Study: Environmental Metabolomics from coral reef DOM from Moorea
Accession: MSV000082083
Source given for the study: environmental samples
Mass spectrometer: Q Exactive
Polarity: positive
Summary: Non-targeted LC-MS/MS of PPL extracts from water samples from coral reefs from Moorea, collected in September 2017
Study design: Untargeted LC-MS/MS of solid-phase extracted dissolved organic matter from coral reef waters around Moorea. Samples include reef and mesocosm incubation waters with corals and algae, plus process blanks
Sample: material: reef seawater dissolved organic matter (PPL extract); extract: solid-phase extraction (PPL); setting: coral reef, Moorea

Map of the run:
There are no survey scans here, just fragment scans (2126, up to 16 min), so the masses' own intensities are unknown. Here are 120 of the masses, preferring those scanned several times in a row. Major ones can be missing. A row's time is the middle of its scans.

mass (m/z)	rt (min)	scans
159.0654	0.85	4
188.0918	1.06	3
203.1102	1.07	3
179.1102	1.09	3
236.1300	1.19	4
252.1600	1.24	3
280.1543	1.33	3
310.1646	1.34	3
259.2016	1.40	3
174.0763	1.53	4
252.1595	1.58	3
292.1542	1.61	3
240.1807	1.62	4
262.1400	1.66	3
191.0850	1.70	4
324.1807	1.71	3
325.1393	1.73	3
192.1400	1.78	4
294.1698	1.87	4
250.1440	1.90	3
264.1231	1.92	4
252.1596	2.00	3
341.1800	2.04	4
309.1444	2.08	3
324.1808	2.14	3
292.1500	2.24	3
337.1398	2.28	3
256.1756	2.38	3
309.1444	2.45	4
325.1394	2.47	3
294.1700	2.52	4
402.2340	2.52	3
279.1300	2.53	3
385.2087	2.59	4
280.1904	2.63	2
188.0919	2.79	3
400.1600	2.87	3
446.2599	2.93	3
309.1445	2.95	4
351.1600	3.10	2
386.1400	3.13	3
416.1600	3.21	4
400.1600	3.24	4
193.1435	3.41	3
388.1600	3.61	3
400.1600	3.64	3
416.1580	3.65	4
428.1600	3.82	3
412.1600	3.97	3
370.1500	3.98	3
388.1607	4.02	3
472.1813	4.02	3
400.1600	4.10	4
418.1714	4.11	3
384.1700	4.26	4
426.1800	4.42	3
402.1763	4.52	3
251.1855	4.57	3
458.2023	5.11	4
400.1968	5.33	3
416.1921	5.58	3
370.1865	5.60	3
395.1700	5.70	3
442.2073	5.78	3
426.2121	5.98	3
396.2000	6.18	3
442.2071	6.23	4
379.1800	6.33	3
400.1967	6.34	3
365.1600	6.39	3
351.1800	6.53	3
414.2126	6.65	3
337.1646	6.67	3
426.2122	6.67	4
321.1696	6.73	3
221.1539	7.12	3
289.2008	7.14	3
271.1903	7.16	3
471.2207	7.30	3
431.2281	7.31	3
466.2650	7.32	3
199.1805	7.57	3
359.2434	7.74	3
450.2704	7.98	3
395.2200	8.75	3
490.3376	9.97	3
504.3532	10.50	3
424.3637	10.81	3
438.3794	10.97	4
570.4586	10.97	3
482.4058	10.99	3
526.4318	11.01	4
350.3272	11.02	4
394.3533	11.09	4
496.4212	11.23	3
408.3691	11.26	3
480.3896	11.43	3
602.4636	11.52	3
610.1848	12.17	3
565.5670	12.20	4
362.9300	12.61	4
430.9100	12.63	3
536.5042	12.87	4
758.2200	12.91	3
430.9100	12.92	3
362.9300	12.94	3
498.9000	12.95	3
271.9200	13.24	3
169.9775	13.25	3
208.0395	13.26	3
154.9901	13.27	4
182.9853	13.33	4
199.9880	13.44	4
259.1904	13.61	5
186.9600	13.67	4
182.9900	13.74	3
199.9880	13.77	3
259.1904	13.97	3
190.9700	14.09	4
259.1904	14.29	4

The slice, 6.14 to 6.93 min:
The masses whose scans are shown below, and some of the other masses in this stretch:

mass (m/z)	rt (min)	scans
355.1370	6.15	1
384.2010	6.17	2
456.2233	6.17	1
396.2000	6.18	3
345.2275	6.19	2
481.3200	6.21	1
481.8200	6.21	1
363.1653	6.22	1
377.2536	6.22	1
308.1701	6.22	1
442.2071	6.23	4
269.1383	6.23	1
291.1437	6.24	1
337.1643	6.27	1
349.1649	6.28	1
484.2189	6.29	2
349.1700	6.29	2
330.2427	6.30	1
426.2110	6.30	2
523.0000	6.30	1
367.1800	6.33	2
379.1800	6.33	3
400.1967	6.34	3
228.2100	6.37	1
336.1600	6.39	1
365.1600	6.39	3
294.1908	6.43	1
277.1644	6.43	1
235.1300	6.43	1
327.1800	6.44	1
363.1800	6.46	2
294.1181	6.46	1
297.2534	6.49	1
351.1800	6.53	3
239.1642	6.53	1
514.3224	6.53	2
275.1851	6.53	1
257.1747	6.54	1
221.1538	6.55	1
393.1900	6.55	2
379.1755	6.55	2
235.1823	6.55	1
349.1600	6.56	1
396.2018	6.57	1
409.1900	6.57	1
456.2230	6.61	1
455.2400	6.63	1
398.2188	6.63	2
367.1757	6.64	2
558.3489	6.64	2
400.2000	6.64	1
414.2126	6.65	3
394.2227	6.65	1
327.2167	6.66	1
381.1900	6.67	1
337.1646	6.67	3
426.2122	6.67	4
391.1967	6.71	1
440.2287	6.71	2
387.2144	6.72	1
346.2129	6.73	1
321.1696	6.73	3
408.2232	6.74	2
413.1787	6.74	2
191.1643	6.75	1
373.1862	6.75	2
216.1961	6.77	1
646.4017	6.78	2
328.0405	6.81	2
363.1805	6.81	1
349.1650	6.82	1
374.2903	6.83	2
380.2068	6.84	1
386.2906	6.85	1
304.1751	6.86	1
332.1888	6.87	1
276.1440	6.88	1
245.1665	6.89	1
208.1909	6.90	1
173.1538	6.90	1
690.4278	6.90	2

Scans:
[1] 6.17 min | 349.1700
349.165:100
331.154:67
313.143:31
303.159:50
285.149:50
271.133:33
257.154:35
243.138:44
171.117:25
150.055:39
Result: Likely calcium adduct ion: CaC15H32NO3Cl+.

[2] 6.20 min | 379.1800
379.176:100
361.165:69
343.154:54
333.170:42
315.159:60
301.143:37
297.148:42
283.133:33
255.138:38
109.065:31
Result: Likely calcium adduct ion: CaC16H34NO4Cl+.

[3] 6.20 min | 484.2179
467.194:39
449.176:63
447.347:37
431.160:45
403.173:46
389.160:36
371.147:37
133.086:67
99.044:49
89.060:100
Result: Ion C23H34NO10+, likely [M+NH4]+ of C23H30O10; structure open. A better scan would help confirm this.
Peaks: 89.060 C4H9O2+; 99.044 C5H7O2+; 133.086 C6H13O3+; 389.160 C21H25O7+

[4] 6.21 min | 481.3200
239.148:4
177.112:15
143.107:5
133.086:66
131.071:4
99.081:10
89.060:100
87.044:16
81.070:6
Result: Tentative formulas, best first: C24H49O7S+ 0.58. The first would be C24H48O7S as [M+H]+. Assuming C24H49O7S+: assigned product ions: 239.148 C10H23O6+, 143.107 C8H15O2+, 131.071 C6H11O3+, 99.081 C6H11O+, 87.044 C4H7O2+, 81.070 C6H9+.

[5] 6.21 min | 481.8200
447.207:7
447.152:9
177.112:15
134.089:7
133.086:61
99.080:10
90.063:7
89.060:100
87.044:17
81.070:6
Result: Fragments with one fitting formula: 133.086 C6H13O3+, 99.080 C6H11O+, 89.060 C4H9O2+, 87.044 C4H7O2+, 81.070 C6H9+.

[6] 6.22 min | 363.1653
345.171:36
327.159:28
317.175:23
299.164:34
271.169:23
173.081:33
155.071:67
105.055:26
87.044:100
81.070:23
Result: [M+H]+ of C16H26O9; a weak lead is CC(O)CC(=O)OC(C)CC(=O)OC(C)CC(=O)OC(C)CC(=O)O or something close to it.
Possible structures for C16H26O9 [M+H]+ (probability): CC(O)CC(=O)OC(C)CC(=O)OC(C)CC(=O)OC(C)CC(=O)O: 0.35; none of these: 0.65
Peaks: 81.070 C6H9+; 87.044 C4H7O2+; 105.055 C4H9O3+; 155.071 C8H11O3+; 173.081 C8H13O4+

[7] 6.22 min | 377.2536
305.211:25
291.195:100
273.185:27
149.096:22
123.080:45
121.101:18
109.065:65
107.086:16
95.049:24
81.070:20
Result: Ion C19H37O7+, likely [M+H]+ of C19H36O7; structure open. Class: Fatty Acyls.
Peaks: 81.070 C6H9+; 95.049 C6H7O+; 107.086 C8H11+; 109.065 C7H9O+; 121.101 C9H13+; 123.080 C8H11O+; 149.096 C10H13O+; 273.185 C18H25O2+; 291.195 C18H27O3+; 305.211 C19H29O3+

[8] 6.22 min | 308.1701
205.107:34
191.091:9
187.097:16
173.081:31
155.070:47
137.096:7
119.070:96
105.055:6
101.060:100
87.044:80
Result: Tentatively COC(=O)CC(C)OC(=O)CC(C)OC(=O)CC(C)O (C13H22O7, [M+NH4]+). Class: Carboxylic acids and derivatives.
Possible structures for C13H22O7 [M+NH4]+ (probability): COC(=O)CC(C)OC(=O)CC(C)OC(=O)CC(C)O: 0.51; none of these: 0.49
Peaks: 87.044 C4H7O2+; 101.060 C5H9O2+; 105.055 C4H9O3+; 119.070 C5H11O3+; 137.096 C9H13O+; 155.070 C8H11O3+; 173.081 C8H13O4+; 187.097 C9H15O4+; 191.091 C8H15O5+; 205.107 C9H17O5+

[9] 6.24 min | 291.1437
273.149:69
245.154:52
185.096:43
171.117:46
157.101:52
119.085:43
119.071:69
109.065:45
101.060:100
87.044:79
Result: Ion C13H23O7+, likely [M+H]+ of C13H22O7; structure open. A better scan would help confirm this.
Peaks: 87.044 C4H7O2+; 101.060 C5H9O2+; 109.065 C7H9O+; 119.071 C5H11O3+; 119.085 C9H11+; 157.101 C12H13+

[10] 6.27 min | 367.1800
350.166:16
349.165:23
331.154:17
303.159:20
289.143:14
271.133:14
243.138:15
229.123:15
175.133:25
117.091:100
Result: Fragments with one fitting formula: 117.091 C6H13O2+.

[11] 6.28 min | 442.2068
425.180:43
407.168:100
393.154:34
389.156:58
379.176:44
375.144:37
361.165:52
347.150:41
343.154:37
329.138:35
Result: Ion C21H32NO9+, likely [M+NH4]+ of C21H28O9; structure open.
Peaks: 329.138 C19H21O5+; 343.154 C20H23O5+; 347.150 C19H23O6+; 361.165 C20H25O6+; 375.144 C20H23O7+; 379.176 C20H27O7+ (CH5NO2 lost); 393.154 C20H25O8+; 425.180 C21H29O9+ (NH3 lost)

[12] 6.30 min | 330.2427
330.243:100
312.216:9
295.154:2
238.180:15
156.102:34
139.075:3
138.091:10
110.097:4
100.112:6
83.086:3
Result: Ion formula probably C21H32NO2+.
Possible structures (probability): dydrogesterone, CC(=O)C1CCC2C3C=CC4=CC(=O)CCC4(C)C3CCC12C as [M+NH4]+: 0.24; CC(=NO)C1=CCC2C3CC=C4CC(O)CCC4(C)C3CCC12C as [M+H]+: 0.08; CC(=O)C1CCC2C3CCC4=CC(=O)CC(N)C4(C)C3CCC12C as [M+H]+: 0.05; none of these: 0.63
Peaks: 83.086 C6H11+; 100.112 C6H14N+; 110.097 C7H12N+; 138.091 C8H12NO+; 139.075 C8H11O2+; 156.102 C8H14NO2+; 238.180 C14H24NO2+ (C7H8 lost); 330.243 precursor

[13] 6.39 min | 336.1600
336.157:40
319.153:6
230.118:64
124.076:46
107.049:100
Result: [M+H]+ of C21H21NO3; a weak lead is 2-[[bis[(2-hydroxyphenyl)methyl]amino]methyl]phenol, Oc1ccccc1CN(Cc1ccccc1O)Cc1ccccc1O or something close to it.
Possible structures for C21H21NO3 [M+H]+ (probability): 2-[[bis[(2-hydroxyphenyl)methyl]amino]methyl]phenol, Oc1ccccc1CN(Cc1ccccc1O)Cc1ccccc1O: 0.29; none of these: 0.71
Peaks: 107.049 C7H7O+; 124.076 C7H10NO+; 230.118 C14H16NO2+; 336.157 precursor

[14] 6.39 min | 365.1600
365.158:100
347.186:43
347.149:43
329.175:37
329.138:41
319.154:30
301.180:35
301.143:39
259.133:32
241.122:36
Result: Ion C19H25O7+, likely [M+H]+ of C19H24O7; structure open.
Peaks: 241.122 C16H17O2+; 259.133 C16H19O3+; 301.143 C18H21O4+ (CH2O2 + H2O lost); 319.154 C18H23O5+ (CH2O2 lost); 329.138 C19H21O5+ (2 H2O lost); 347.149 C19H23O6+ (H2O lost); 365.158 precursor

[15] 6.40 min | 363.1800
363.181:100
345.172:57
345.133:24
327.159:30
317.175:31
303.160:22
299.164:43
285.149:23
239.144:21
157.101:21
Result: Ion C20H27O6+, likely [M+H]+ of C20H26O6; structure open.
Peaks: 157.101 C12H13+; 239.144 C17H19O+; 285.149 C18H21O3+ (C2H6O3 lost); 299.164 C19H23O3+ (CH2O2 + H2O lost); 303.160 C18H23O4+ (C2H4O2 lost); 317.175 C19H25O4+ (CH2O2 lost); 327.159 C20H23O4+ (2 H2O lost); 363.181 precursor

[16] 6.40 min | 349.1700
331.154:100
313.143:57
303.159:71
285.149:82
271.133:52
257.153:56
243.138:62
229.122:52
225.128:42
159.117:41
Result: Likely calcium adduct ion: CaC15H32NO3Cl+.

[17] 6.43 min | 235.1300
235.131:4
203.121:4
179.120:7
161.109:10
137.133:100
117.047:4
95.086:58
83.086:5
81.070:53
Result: Ion formula probably C12H20NaO3+. This spectrum alone may not be enough to confirm it.
Peaks: 81.070 C6H9+; 83.086 C6H11+; 95.086 C7H11+; 137.133 C10H17+ (C2H3NaO3 lost); 235.131 precursor

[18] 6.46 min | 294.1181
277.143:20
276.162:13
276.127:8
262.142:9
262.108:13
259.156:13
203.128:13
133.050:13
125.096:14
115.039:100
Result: Ion formula probably C11H20NO8+. This spectrum alone may not be enough to confirm it.
Peaks: 115.039 C5H7O3+; 125.096 C8H13O+; 133.050 C5H9O4+; 203.128 C10H19O4+ (CHNO4 lost)

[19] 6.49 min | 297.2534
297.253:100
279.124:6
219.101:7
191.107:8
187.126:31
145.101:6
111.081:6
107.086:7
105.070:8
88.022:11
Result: Fragments with one fitting formula: 111.081 C7H11O+, 107.086 C8H11+, 105.070 C8H9+.

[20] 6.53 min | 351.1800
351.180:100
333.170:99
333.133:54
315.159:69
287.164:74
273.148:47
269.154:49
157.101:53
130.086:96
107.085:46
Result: Ion formula probably C19H27O6+.
Peaks: 107.085 C8H11+; 157.101 C12H13+; 269.154 C18H21O2+; 273.148 C17H21O3+ (C2H6O3 lost); 287.164 C18H23O3+ (CH2O2 + H2O lost); 315.159 C19H23O4+ (2 H2O lost); 333.170 C19H25O5+ (H2O lost); 351.180 precursor

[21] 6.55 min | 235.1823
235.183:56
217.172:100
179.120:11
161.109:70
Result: Ion C12H28O2P+, likely [M+H]+ of C12H27O2P; structure open.
Peaks: 179.120 C8H20O2P+ (C4H8 lost); 235.183 precursor

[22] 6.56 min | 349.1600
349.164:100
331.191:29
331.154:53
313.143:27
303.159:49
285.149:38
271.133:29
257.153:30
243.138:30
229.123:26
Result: Likely calcium adduct ion: CaC14H31NO4S+.

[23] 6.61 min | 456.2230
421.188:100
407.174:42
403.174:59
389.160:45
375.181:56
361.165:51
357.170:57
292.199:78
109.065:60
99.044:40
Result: Ion C22H34NO9+, likely [M+NH4]+ of C22H30O9; structure open.
Peaks: 99.044 C5H7O2+; 109.065 C7H9O+; 357.170 C21H25O5+; 361.165 C20H25O6+; 375.181 C21H27O6+; 389.160 C21H25O7+

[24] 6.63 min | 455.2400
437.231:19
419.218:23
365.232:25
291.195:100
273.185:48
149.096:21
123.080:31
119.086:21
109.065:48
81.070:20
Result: Ion formula probably C22H35N2O8+. This ion alone may not settle the call.
Peaks: 81.070 C6H9+; 109.065 C7H9O+; 119.086 C9H11+; 123.080 C8H11O+; 149.096 C10H13O+; 273.185 C18H25O2+; 291.195 C18H27O3+; 365.232 C21H33O5+ (CH2N2O3 lost); 419.218 C22H31N2O6+ (2 H2O lost)

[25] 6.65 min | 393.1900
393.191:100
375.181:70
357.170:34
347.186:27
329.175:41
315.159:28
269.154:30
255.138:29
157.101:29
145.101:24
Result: Ion C21H29O7+, likely [M+H]+ of C21H28O7; structure open. Class: Prenol lipids.
Peaks: 145.101 C11H13+; 157.101 C12H13+; 255.138 C17H19O2+; 269.154 C18H21O2+; 315.159 C19H23O4+ (C2H6O3 lost); 329.175 C20H25O4+ (CH2O2 + H2O lost); 347.186 C20H27O5+ (CH2O2 lost); 357.170 C21H25O5+ (2 H2O lost); 375.181 C21H27O6+ (H2O lost); 393.191 precursor

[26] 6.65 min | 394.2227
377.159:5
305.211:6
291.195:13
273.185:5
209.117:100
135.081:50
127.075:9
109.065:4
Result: Likely Bisphenol A bis(2,3-dihydroxypropyl) ether, CC(C)(c1ccc(OCC(O)CO)cc1)c1ccc(OCC(O)CO)cc1 or a close isomer (C21H28O6, [M+NH4]+). Class: Benzene and substituted derivatives.
Possible structures for C21H28O6 [M+NH4]+ (probability): Bisphenol A bis(2,3-dihydroxypropyl) ether, CC(C)(c1ccc(OCC(O)CO)cc1)c1ccc(OCC(O)CO)cc1: 0.41; none of these: 0.59
Peaks: 109.065 C7H9O+; 127.075 C7H11O2+; 135.081 C9H11O+; 209.117 C12H17O3+; 273.185 C18H25O2+; 291.195 C18H27O3+; 305.211 C19H29O3+ (C2H3NO3 lost)

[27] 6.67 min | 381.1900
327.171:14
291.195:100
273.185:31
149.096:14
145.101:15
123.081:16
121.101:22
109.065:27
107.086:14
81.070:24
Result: Ion C20H29O7+, likely [M+H]+ of C20H28O7; structure open.
Peaks: 81.070 C6H9+; 107.086 C8H11+; 109.065 C7H9O+; 121.101 C9H13+; 123.081 C8H11O+; 145.101 C11H13+; 149.096 C10H13O+; 273.185 C18H25O2+; 291.195 C18H27O3+ (C2H2O4 lost)

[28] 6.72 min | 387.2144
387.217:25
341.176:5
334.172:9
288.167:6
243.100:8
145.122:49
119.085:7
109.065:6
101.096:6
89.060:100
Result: Ion formula probably C16H36O8P+. This spectrum alone may not be enough to confirm it.
Possible structures for C16H35O8P [M+H]+ (probability): CCCCOCCOP(=O)(OCCOCCO)OCCOCCCC (in silico): 0.11; none of these: 0.89
Peaks: 89.060 C4H9O2+; 101.096 C6H13O+; 109.065 C7H9O+; 119.085 C9H11+; 145.122 C8H17O2+; 243.100 C8H20O6P+; 387.217 precursor

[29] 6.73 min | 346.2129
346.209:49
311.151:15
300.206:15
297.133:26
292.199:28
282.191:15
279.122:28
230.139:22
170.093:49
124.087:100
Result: Ion C19H28N3O3+, likely [M+H]+ of C19H27N3O3; structure open.
Peaks: 124.087 C6H10N3+; 170.093 C7H12N3O2+; 346.209 precursor

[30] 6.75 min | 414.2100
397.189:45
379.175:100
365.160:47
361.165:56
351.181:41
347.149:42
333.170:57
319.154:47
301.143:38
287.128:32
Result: Ion formula probably C18H33NNaO8+. This ion alone may not settle the call.

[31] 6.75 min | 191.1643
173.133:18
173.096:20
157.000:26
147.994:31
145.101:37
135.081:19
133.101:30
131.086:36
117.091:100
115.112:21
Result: Fragments with one fitting formula: 117.091 C6H13O2+, 115.112 C7H15O+.

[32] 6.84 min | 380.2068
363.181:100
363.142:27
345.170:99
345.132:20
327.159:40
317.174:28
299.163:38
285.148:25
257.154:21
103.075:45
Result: Ion C20H30NO6+, likely [M+NH4]+ of C20H26O6; structure open.
Peaks: 103.075 C5H11O2+; 257.154 C17H21O2+; 285.148 C18H21O3+; 317.174 C19H25O4+ (CH5NO2 lost); 327.159 C20H23O4+ (2 H2O + NH3 lost); 345.170 C20H25O5+ (H2O + NH3 lost); 363.181 C20H27O6+ (NH3 lost)

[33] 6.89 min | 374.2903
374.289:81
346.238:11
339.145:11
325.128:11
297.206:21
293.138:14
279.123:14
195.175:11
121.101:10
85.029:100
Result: Composition C20H40NO5+; not identified further.
Peaks: 85.029 C4H5O2+; 121.101 C9H13+; 195.175 C13H23O+; 297.206 C17H29O4+; 374.289 precursor

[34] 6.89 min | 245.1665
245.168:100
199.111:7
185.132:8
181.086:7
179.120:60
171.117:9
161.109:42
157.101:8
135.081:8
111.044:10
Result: Fragments with one fitting formula: 171.117 C13H15+, 157.101 C12H13+, 135.081 C9H11O+.

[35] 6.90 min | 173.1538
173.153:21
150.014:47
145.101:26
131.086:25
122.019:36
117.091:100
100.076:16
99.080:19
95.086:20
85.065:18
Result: Ion C10H21O2+, likely [M+H]+ of C10H20O2; structure open.
Peaks: 85.065 C5H9O+ (C5H12O lost); 95.086 C7H11+; 99.080 C6H11O+ (C4H10O lost); 117.091 C6H13O2+ (C4H8 lost); 173.153 precursor

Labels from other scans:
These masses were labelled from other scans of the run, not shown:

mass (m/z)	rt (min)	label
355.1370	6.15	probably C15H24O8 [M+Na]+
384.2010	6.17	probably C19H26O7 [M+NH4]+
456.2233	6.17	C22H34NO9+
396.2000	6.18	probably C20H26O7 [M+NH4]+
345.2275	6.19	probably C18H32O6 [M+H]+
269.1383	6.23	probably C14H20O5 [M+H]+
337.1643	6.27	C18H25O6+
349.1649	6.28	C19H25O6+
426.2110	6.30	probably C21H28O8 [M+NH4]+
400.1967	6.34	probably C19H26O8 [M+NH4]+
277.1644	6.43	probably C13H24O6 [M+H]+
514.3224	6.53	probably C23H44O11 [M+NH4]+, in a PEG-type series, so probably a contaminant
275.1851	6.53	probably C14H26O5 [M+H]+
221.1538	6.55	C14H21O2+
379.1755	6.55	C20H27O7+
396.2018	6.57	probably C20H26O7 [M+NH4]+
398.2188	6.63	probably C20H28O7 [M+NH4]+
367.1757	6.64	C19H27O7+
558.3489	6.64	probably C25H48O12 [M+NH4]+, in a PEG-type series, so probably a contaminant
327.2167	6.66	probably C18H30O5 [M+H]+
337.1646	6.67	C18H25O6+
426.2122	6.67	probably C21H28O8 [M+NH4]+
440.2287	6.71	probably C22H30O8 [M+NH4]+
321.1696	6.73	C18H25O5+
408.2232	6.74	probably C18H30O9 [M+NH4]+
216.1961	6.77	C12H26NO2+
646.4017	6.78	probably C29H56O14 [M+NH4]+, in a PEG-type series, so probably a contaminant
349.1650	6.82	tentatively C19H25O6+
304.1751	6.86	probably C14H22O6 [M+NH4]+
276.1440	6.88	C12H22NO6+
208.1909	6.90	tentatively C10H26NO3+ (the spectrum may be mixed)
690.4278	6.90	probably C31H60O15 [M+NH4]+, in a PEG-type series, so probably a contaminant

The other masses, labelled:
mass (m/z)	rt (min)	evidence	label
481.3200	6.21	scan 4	unknown
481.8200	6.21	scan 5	unknown
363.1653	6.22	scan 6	tentatively CC(O)CC(=O)OC(C)CC(=O)OC(C)CC(=O)OC(C)CC(=O)O or an isomer, C16H26O9 [M+H]+
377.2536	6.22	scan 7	probably C19H36O7 [M+H]+
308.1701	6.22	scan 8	tentatively COC(=O)CC(C)OC(=O)CC(C)OC(=O)CC(C)O, C13H22O7 [M+NH4]+
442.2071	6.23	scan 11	probably C21H28O9 [M+NH4]+
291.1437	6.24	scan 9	probably C13H22O7 [M+H]+
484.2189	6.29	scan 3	probably C23H30O10 [M+NH4]+
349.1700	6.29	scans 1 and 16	probably a calcium adduct ion
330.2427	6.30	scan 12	tentatively C21H32NO2+
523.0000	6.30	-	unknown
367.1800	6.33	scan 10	unknown
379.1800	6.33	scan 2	probably a calcium adduct ion
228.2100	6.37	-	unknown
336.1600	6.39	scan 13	tentatively 2-[[bis[(2-hydroxyphenyl)methyl]amino]methyl]phenol or an isomer, C21H21NO3 [M+H]+
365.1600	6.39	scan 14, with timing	probably [M+H-H2O]+ of the molecule that gives 400.1967 (C19H26O8)
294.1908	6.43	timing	probably [M+NH4]+ of the molecule that gives 277.1644 (C13H24O6)
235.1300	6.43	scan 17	tentatively C12H20NaO3+
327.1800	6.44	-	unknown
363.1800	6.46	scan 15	probably C20H26O6 [M+H]+
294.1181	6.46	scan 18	tentatively C11H20NO8+
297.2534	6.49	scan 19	unknown
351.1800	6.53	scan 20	tentatively C19H27O6+
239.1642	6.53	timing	probably [M+H-2H2O]+ of the molecule that gives 275.1851 (C14H26O5)
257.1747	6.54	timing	probably [M+H-H2O]+ of the molecule that gives 275.1851 (C14H26O5)
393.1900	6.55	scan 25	probably C21H28O7 [M+H]+
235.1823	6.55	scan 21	probably C12H27O2P [M+H]+
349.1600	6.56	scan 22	probably a calcium adduct ion
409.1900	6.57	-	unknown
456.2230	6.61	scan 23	probably C22H30O9 [M+NH4]+
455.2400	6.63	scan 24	tentatively C22H35N2O8+
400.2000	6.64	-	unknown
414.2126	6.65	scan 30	tentatively C18H33NNaO8+
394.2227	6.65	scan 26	likely Bisphenol A bis(2,3-dihydroxypropyl) ether or an isomer, C21H28O6 [M+NH4]+, usually a lab contaminant
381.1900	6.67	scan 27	probably C20H28O7 [M+H]+
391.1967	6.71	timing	probably [M+H]+ of the molecule that gives 408.2232 (C18H30O9)
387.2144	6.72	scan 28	tentatively C16H36O8P+
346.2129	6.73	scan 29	probably C19H27N3O3 [M+H]+
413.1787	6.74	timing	probably [M+Na]+ of the molecule that gives 408.2232 (C18H30O9)
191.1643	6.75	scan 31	unknown
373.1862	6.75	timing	probably [M+H-H2O]+ of the molecule that gives 408.2232 (C18H30O9)
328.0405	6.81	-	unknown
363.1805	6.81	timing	probably [M+H]+ of the molecule that gives 380.2068 (C20H26O6)
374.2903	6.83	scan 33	C20H40NO5+
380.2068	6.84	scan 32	probably C20H26O6 [M+NH4]+
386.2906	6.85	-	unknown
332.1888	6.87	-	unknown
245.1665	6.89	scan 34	unknown
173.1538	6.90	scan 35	probably C10H20O2 [M+H]+

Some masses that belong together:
- At 6.34 min, 2 masses probably come from one molecule, C19H26O8: 400.1967 [M+NH4]+ and 365.1600 [M+H-H2O]+.
- At 6.43 min, 2 masses probably come from one molecule, C13H24O6: 277.1644 [M+H]+ and 294.1908 [M+NH4]+.
- At 6.53 min, 3 masses probably come from one molecule, C14H26O5: 275.1851 [M+H]+, 257.1747 [M+H-H2O]+ and 239.1642 [M+H-2H2O]+.
- At 6.74 min, 4 masses probably come from one molecule, C18H30O9: 408.2232 [M+NH4]+, 391.1967 [M+H]+, 413.1787 [M+Na]+ and 373.1862 [M+H-H2O]+.
- At 6.84 min, 2 masses probably come from one molecule, C20H26O6: 380.2068 [M+NH4]+ and 363.1805 [M+H]+.